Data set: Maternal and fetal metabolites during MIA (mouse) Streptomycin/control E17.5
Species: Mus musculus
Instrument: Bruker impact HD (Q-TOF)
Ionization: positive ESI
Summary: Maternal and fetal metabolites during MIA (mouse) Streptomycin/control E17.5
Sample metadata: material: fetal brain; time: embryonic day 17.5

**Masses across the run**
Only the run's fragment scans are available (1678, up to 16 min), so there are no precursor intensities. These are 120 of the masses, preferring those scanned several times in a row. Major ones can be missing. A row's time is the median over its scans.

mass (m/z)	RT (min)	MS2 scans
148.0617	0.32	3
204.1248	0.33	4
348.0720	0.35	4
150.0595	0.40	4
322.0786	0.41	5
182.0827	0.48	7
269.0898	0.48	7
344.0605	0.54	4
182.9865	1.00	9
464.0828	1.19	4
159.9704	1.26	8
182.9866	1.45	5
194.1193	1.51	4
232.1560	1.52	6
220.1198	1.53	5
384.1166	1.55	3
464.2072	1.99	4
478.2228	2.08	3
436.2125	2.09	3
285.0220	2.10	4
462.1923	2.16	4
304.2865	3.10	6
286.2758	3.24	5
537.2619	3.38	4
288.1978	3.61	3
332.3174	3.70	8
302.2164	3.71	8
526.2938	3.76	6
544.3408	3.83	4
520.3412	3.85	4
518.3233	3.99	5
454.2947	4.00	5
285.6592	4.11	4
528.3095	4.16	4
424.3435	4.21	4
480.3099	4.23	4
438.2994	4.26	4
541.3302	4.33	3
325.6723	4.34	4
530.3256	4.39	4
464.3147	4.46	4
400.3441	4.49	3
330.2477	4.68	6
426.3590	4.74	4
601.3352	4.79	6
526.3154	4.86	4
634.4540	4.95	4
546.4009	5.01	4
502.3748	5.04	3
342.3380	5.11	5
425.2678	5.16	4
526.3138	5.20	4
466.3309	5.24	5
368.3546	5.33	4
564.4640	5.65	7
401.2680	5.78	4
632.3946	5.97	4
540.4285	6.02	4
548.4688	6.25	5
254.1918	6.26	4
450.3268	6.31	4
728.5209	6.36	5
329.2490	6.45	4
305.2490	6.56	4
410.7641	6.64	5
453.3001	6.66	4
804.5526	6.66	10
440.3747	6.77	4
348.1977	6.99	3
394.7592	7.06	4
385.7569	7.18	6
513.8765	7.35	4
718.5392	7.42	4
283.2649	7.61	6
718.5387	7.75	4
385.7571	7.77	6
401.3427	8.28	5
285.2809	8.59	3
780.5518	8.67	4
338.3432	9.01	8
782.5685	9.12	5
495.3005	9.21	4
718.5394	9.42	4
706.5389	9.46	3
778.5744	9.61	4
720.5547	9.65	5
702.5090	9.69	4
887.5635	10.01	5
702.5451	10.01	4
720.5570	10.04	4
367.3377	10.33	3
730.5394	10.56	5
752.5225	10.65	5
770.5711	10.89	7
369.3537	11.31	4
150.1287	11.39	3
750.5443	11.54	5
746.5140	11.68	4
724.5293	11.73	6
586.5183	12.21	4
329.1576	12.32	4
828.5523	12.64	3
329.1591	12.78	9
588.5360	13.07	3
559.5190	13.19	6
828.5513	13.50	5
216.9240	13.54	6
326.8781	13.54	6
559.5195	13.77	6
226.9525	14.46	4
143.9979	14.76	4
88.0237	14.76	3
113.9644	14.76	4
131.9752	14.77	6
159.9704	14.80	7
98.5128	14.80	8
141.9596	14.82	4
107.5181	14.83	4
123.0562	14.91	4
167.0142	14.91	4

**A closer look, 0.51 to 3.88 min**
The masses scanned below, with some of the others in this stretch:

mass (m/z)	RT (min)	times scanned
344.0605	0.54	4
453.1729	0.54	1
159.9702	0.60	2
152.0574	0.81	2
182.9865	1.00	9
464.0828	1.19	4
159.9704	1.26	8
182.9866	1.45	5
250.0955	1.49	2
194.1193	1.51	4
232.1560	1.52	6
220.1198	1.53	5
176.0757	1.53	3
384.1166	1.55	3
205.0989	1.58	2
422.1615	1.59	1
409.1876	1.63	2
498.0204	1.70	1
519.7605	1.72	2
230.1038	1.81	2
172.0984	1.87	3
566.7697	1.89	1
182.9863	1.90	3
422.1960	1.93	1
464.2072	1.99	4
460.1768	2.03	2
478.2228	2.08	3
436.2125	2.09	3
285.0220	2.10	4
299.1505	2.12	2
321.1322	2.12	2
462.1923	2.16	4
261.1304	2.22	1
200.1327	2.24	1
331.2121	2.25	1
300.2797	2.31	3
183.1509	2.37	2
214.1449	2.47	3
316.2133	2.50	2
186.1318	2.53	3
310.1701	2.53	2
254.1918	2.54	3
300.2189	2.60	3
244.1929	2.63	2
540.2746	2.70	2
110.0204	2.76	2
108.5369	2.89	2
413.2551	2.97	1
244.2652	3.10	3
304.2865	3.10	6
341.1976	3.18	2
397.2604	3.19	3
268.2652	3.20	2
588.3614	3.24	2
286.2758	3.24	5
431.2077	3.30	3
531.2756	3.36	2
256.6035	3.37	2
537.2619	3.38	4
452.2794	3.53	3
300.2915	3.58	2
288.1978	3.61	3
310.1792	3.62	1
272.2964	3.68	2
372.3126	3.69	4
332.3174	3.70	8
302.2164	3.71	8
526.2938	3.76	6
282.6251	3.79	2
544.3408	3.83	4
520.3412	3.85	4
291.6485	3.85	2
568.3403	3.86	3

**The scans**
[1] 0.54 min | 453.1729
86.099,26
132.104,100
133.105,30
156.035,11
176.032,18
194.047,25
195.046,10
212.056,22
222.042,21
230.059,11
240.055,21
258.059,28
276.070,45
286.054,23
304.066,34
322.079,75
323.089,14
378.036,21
Fragments with one fitting formula: 86.099 C5H12N+. Possible markers: 86.099 (leucine or isoleucine immonium).

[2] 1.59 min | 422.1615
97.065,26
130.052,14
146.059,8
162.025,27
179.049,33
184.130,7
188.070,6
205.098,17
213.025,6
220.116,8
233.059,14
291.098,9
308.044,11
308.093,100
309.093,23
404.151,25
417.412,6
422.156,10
Neutral losses: H2O to 404.151. Candidate ion formulas, none certain: C16H28N3O8S+, score 0.13.

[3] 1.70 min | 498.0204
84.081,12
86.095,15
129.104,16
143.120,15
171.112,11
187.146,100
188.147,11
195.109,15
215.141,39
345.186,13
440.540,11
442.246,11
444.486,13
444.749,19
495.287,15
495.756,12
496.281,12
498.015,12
Fragments with one fitting formula: 143.120 C7H15N2O+, 84.081 C5H10N+.

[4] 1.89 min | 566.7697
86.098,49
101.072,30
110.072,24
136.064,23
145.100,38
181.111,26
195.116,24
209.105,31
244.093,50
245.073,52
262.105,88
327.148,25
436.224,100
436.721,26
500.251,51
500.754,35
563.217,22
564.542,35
Fragments with one fitting formula: 101.072 C4H9N2O+, 86.098 C5H12N+. Possible markers: 86.098 (leucine or isoleucine immonium).

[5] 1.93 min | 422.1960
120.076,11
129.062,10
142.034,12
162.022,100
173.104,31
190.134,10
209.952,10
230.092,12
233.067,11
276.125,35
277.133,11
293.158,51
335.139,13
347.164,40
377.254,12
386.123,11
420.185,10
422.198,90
Neutral losses: C2H5NO2 to 347.164, C5H7NO3 to 293.158.

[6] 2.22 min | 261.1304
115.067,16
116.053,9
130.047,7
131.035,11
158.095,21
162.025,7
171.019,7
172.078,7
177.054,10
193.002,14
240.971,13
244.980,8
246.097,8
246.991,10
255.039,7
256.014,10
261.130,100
Tentative composition C11H21N2O3S+. This scan alone may not settle the call.

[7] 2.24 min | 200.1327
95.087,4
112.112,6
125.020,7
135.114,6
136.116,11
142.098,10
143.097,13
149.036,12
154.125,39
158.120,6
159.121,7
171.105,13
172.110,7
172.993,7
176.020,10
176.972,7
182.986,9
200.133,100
Neutral losses: CH2O2 + H2O to 136.116. Fragments with one fitting formula: 158.120 C8H16NO2+, 154.125 C9H16NO+.

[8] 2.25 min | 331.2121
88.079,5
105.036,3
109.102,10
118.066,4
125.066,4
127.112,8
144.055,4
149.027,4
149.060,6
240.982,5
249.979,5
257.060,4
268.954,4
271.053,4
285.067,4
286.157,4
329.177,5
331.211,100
Neutral losses: C2H7N to 286.157. Fragments with one fitting formula: 109.102 C8H13+.

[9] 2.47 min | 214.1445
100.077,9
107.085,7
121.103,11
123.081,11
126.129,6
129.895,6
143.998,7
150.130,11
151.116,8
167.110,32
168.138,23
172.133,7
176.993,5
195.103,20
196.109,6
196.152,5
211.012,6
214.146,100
Tentative composition C11H20NO3+.

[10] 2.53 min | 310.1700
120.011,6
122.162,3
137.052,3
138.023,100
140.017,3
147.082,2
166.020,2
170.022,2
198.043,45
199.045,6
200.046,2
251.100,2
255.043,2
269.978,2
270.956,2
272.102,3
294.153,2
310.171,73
Candidate ion formulas, none certain: C13H28NO5S+, score 0.10.

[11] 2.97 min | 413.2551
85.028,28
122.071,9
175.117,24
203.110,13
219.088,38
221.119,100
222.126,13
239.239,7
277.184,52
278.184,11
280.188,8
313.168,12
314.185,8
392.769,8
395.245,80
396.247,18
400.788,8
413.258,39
Tentative composition C22H37O7+. (p = 0.58).
Ranked candidates for C22H36O7 [M+H]+: CC(C)(C)c1cc(CCC(=O)OCC(CO)(CO)CO)c(O)c(C(C)(C)C)c1O (in silico) 0.05; CC(C)(C)c1cc(CCC(=O)OCC(CO)(CO)CO)cc(C(C)(C)CO)c1O (in silico) 0.03; CC(C)(C)c1cc(CC(O)C(=O)OCC(CO)(CO)CO)cc(C(C)(C)C)c1O (in silico) 0.03; something else 0.89
Peak formulas, by exact mass: 413.258 = C22H37O7+ precursor; 395.245 = C22H35O6+ loss of H2O; 313.168 = C16H25O6+ loss of C6H12O; 277.184 = C17H25O3+ loss of C5H12O4; 239.239 = C16H31O+ loss of C6H6O6; 221.119 = C13H17O3+ loss of C9H20O4; 219.088 = C9H15O6+ loss of C13H22O; 85.028 = C4H5O2+

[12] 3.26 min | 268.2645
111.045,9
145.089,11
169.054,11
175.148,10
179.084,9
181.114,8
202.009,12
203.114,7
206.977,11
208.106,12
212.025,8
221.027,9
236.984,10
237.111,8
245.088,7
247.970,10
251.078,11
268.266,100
The ion is C17H34NO+. This ion alone may not settle the call.

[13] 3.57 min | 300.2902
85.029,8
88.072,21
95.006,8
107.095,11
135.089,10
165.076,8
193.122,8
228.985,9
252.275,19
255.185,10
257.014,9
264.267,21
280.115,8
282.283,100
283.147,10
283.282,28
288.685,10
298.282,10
The ion is C18H38NO2+. (p = 1.00).
Peak formulas, by exact mass: 282.283 = C18H36NO+ loss of H2O; 264.267 = C18H34N+ loss of 2 H2O; 85.029 = C4H5O2+

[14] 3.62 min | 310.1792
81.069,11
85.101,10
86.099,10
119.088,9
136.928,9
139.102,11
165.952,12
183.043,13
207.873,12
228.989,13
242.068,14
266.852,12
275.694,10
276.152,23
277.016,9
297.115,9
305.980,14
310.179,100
The ion is C18H25NNaO2+. This ion alone may not settle the call.

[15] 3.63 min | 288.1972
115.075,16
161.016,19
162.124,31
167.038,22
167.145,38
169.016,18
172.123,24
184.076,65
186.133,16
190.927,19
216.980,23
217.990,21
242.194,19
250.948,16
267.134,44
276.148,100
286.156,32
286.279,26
Neutral losses: CH2O2 to 242.194.

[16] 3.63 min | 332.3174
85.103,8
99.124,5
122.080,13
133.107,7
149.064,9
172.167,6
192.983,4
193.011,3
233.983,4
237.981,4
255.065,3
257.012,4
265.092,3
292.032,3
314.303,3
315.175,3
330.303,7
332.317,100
Tentative composition C19H42NO3+.

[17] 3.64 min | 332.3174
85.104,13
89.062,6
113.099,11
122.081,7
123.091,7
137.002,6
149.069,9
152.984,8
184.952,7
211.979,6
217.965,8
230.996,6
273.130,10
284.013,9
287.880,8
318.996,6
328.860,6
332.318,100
Tentative composition C19H42NO3+. This scan alone may not settle the call.

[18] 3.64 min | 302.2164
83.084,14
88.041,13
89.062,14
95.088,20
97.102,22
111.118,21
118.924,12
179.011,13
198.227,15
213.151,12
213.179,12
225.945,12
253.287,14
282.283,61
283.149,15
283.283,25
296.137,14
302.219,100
Tentative composition C16H32NO2S+. This scan alone may not settle the call. Much of the strong signal is not assigned to this ion.

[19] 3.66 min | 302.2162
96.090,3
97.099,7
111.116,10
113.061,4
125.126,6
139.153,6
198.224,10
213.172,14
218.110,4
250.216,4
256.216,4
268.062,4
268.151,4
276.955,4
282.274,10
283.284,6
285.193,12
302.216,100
Tentative composition C16H32NO2S+. This scan alone may not settle the call.

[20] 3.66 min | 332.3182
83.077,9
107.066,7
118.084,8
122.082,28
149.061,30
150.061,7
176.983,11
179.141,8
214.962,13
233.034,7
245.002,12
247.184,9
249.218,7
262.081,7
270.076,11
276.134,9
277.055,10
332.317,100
Tentative composition C19H42NO3+. This scan alone may not settle the call.

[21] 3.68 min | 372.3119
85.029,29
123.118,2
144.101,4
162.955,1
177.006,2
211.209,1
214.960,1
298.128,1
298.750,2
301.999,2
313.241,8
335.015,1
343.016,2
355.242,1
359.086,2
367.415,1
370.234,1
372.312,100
The ion is C21H42NO4+. (p = 0.97). Class: Fatty Acyls.
Peak formulas, by exact mass: 372.312 = C21H42NO4+ precursor; 313.241 = C18H33O4+ loss of C3H9N; 211.209 = C14H27O+ loss of C7H15NO3; 123.118 = C9H15+; 85.029 = C4H5O2+

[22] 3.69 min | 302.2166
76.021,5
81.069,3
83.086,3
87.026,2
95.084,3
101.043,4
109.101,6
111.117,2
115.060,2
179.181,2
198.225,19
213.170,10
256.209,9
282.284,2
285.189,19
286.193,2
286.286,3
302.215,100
Tentatively 2-dodecyl-1,3-thiazolidine-4-carboxylic acid, CCCCCCCCCCCCC1NC(C(=O)O)CS1 or a related isomer (C16H31NO2S, [M+H]+). (p = 0.51). Class: Carboxylic acids and derivatives.
Ranked candidates for C16H31NO2S [M+H]+: 2-dodecyl-1,3-thiazolidine-4-carboxylic acid, CCCCCCCCCCCCC1NC(C(=O)O)CS1 0.36; something else 0.64
Peak formulas, by exact mass: 302.215 = C16H32NO2S+ precursor; 285.189 = C16H29O2S+ loss of NH3; 256.209 = C15H30NS+ loss of CH2O2; 213.170 = C13H25S+ loss of C3H7NO2; 198.225 = C13H28N+ loss of C3H4O2S; 179.181 = C13H23+ loss of C3H9NO2S; 115.060 = C6H11S+ loss of C10H21NO2; 111.117 = C8H15+ loss of C8H17NO2S; 109.101 = C8H13+ loss of C8H19NO2S; 101.043 = C5H9S+; 87.026 = C4H7S+; 83.086 = C6H11+; 81.069 = C6H9+; 76.021 = C2H6NS+

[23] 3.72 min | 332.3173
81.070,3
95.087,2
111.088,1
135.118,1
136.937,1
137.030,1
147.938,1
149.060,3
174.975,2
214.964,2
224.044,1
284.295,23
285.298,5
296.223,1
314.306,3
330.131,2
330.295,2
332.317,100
Tentative composition C19H42NO3+. (p = 0.61).
Peak formulas, by exact mass: 332.317 = C19H42NO3+ precursor; 314.306 = C19H40NO2+ loss of H2O; 284.295 = C18H38NO+ loss of CH4O2; 135.118 = C10H15+; 95.087 = C7H11+; 81.070 = C6H9+

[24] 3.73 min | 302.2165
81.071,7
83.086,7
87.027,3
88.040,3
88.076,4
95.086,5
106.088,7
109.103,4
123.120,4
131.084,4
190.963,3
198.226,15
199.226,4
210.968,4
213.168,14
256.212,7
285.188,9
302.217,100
C16H32NO2S+; most likely C16H31NO2S as [M+H]+. No structure assigned. (p = 0.85). Class: Carboxylic acids and derivatives. This scan alone may not settle the call.
Ranked candidates for C16H31NO2S [M+H]+: 2-dodecyl-1,3-thiazolidine-4-carboxylic acid, CCCCCCCCCCCCC1NC(C(=O)O)CS1 0.39; something else 0.61
Peak formulas, by exact mass: 302.217 = C16H32NO2S+ precursor; 285.188 = C16H29O2S+ loss of NH3; 256.212 = C15H30NS+ loss of CH2O2; 213.168 = C13H25S+ loss of C3H7NO2; 131.084 = C10H11+; 109.103 = C8H13+ loss of C8H19NO2S; 106.088 = C4H12NO2+ loss of C12H20S; 95.086 = C7H11+; 88.076 = C4H10NO+; 88.040 = C3H6NO2+; 87.027 = C4H7S+; 83.086 = C6H11+; 81.071 = C6H9+

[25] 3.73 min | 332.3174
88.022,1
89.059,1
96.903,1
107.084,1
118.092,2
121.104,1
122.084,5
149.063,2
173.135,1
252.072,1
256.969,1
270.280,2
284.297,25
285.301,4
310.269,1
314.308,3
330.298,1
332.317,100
Tentative composition C19H42NO3+. This scan alone may not settle the call. (p = 0.79).
Peak formulas, by exact mass: 332.317 = C19H42NO3+ precursor; 314.308 = C19H40NO2+ loss of H2O; 284.297 = C18H38NO+ loss of CH4O2; 270.280 = C17H36NO+ loss of C2H6O2; 122.084 = C4H12NO3+

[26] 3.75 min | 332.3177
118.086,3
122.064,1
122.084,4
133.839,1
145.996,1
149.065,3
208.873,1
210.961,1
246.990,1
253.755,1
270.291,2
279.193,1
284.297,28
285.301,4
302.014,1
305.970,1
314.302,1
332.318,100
Tentative composition C19H42NO3+. This scan alone may not settle the call. (p = 0.79).
Peak formulas, by exact mass: 332.318 = C19H42NO3+ precursor; 284.297 = C18H38NO+ loss of CH4O2; 118.086 = C5H12NO2+

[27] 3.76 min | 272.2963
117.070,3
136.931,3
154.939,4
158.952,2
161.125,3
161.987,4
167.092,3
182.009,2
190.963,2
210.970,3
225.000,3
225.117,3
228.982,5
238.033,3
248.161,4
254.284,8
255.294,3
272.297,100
Tentative composition C17H38NO+. This scan alone may not settle the call.

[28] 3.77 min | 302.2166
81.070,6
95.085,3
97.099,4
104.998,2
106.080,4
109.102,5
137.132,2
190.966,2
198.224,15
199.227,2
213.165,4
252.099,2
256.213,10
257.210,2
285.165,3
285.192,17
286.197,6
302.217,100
C16H32NO2S+; most likely C16H31NO2S as [M+H]+. No structure assigned. (p = 0.77). Class: Carboxylic acids and derivatives. This scan alone may not settle the call.
Ranked candidates for C16H31NO2S [M+H]+: 2-dodecyl-1,3-thiazolidine-4-carboxylic acid, CCCCCCCCCCCCC1NC(C(=O)O)CS1 0.35; something else 0.65
Peak formulas, by exact mass: 302.217 = C16H32NO2S+ precursor; 285.192 = C16H29O2S+ loss of NH3; 256.213 = C15H30NS+ loss of CH2O2; 198.224 = C13H28N+ loss of C3H4O2S; 137.132 = C10H17+ loss of C6H15NO2S; 109.102 = C8H13+ loss of C8H19NO2S; 95.085 = C7H11+; 81.070 = C6H9+

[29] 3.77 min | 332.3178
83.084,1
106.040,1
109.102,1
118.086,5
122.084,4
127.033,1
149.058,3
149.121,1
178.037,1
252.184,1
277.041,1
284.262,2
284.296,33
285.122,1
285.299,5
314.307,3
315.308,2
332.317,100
Tentative composition C19H42NO3+. This scan alone may not settle the call. (p = 0.79).
Peak formulas, by exact mass: 332.317 = C19H42NO3+ precursor; 314.307 = C19H40NO2+ loss of H2O; 284.296 = C18H38NO+ loss of CH4O2; 284.262 = C17H34NO2+; 118.086 = C5H12NO2+

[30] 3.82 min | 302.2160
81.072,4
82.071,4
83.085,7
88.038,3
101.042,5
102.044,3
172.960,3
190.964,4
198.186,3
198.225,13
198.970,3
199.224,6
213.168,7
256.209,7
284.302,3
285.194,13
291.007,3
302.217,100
Tentative composition C16H32NO2S+. This scan alone may not settle the call.

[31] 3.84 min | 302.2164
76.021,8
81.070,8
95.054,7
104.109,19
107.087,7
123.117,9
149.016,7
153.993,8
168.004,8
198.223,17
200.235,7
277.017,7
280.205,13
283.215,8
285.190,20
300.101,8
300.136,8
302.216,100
Tentative composition C16H32NO2S+. This scan alone may not settle the call.

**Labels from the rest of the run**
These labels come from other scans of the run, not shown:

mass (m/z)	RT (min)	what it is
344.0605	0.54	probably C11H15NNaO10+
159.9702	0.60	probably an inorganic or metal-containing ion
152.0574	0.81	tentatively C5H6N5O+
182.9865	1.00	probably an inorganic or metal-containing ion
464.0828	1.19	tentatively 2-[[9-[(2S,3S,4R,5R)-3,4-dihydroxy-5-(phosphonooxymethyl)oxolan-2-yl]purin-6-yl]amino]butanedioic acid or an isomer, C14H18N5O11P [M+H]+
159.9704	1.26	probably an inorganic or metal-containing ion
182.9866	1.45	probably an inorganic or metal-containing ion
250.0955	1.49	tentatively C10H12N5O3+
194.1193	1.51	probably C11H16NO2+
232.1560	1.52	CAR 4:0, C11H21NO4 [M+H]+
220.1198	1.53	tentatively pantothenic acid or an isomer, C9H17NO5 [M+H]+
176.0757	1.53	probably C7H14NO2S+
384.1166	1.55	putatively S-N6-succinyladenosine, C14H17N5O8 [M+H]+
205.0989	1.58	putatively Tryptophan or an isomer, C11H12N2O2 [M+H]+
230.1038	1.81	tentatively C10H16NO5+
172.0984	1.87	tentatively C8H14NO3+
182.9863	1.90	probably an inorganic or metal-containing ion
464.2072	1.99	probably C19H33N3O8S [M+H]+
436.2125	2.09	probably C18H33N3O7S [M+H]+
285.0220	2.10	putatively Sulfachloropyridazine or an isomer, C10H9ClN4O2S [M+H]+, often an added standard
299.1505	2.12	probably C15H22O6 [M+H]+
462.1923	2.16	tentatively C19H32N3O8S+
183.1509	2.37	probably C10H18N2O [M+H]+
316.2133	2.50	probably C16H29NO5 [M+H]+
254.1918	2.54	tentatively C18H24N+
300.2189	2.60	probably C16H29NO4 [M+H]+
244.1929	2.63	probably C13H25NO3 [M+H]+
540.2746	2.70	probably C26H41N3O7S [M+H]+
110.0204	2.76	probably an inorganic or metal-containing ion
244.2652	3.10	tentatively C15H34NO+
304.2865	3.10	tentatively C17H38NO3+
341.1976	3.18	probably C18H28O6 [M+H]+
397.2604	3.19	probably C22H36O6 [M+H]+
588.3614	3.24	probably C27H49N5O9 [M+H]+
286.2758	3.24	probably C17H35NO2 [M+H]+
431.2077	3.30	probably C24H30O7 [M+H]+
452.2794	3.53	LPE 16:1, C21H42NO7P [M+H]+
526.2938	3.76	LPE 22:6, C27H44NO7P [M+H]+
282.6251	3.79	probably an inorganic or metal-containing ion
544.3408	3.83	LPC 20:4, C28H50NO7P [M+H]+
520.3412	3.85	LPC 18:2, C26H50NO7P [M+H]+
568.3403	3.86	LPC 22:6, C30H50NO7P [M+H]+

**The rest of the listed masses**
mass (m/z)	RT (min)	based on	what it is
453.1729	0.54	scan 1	no label
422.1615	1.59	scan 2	no label
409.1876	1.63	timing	probably [2M+H]+ of the molecule that gives 205.0989 (putatively Tryptophan or an isomer)
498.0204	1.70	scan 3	no label
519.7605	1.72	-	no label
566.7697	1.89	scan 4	no label
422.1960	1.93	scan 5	no label
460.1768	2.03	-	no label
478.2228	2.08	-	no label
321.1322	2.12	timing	probably [M+Na]+ of the molecule that gives 299.1505 (C15H22O6)
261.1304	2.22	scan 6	tentatively C11H21N2O3S+
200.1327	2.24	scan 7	no label
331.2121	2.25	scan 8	no label
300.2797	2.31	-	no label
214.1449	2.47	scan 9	tentatively C11H20NO3+
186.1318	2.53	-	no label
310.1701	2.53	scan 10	no label
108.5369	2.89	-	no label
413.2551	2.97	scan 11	tentatively C22H37O7+
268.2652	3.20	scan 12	probably C17H34NO+
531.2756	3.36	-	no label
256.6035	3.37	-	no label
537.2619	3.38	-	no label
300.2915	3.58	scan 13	C18H38NO2+
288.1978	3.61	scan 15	no label
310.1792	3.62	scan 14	probably C18H25NNaO2+
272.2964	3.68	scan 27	tentatively C17H38NO+
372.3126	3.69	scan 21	C21H42NO4+
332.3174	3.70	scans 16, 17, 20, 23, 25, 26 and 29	tentatively C19H42NO3+
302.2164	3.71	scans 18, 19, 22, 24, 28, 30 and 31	tentatively 2-dodecyl-1,3-thiazolidine-4-carboxylic acid or an isomer, C16H31NO2S [M+H]+
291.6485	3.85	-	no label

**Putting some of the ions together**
- At 1.58 min, 2 masses probably come from one molecule, putatively Tryptophan or an isomer (C11H12N2O2): 205.0989 [M+H]+ and 409.1876 [2M+H]+.
- At 2.12 min, 2 masses probably come from one molecule, C15H22O6: 299.1505 [M+H]+ and 321.1322 [M+Na]+.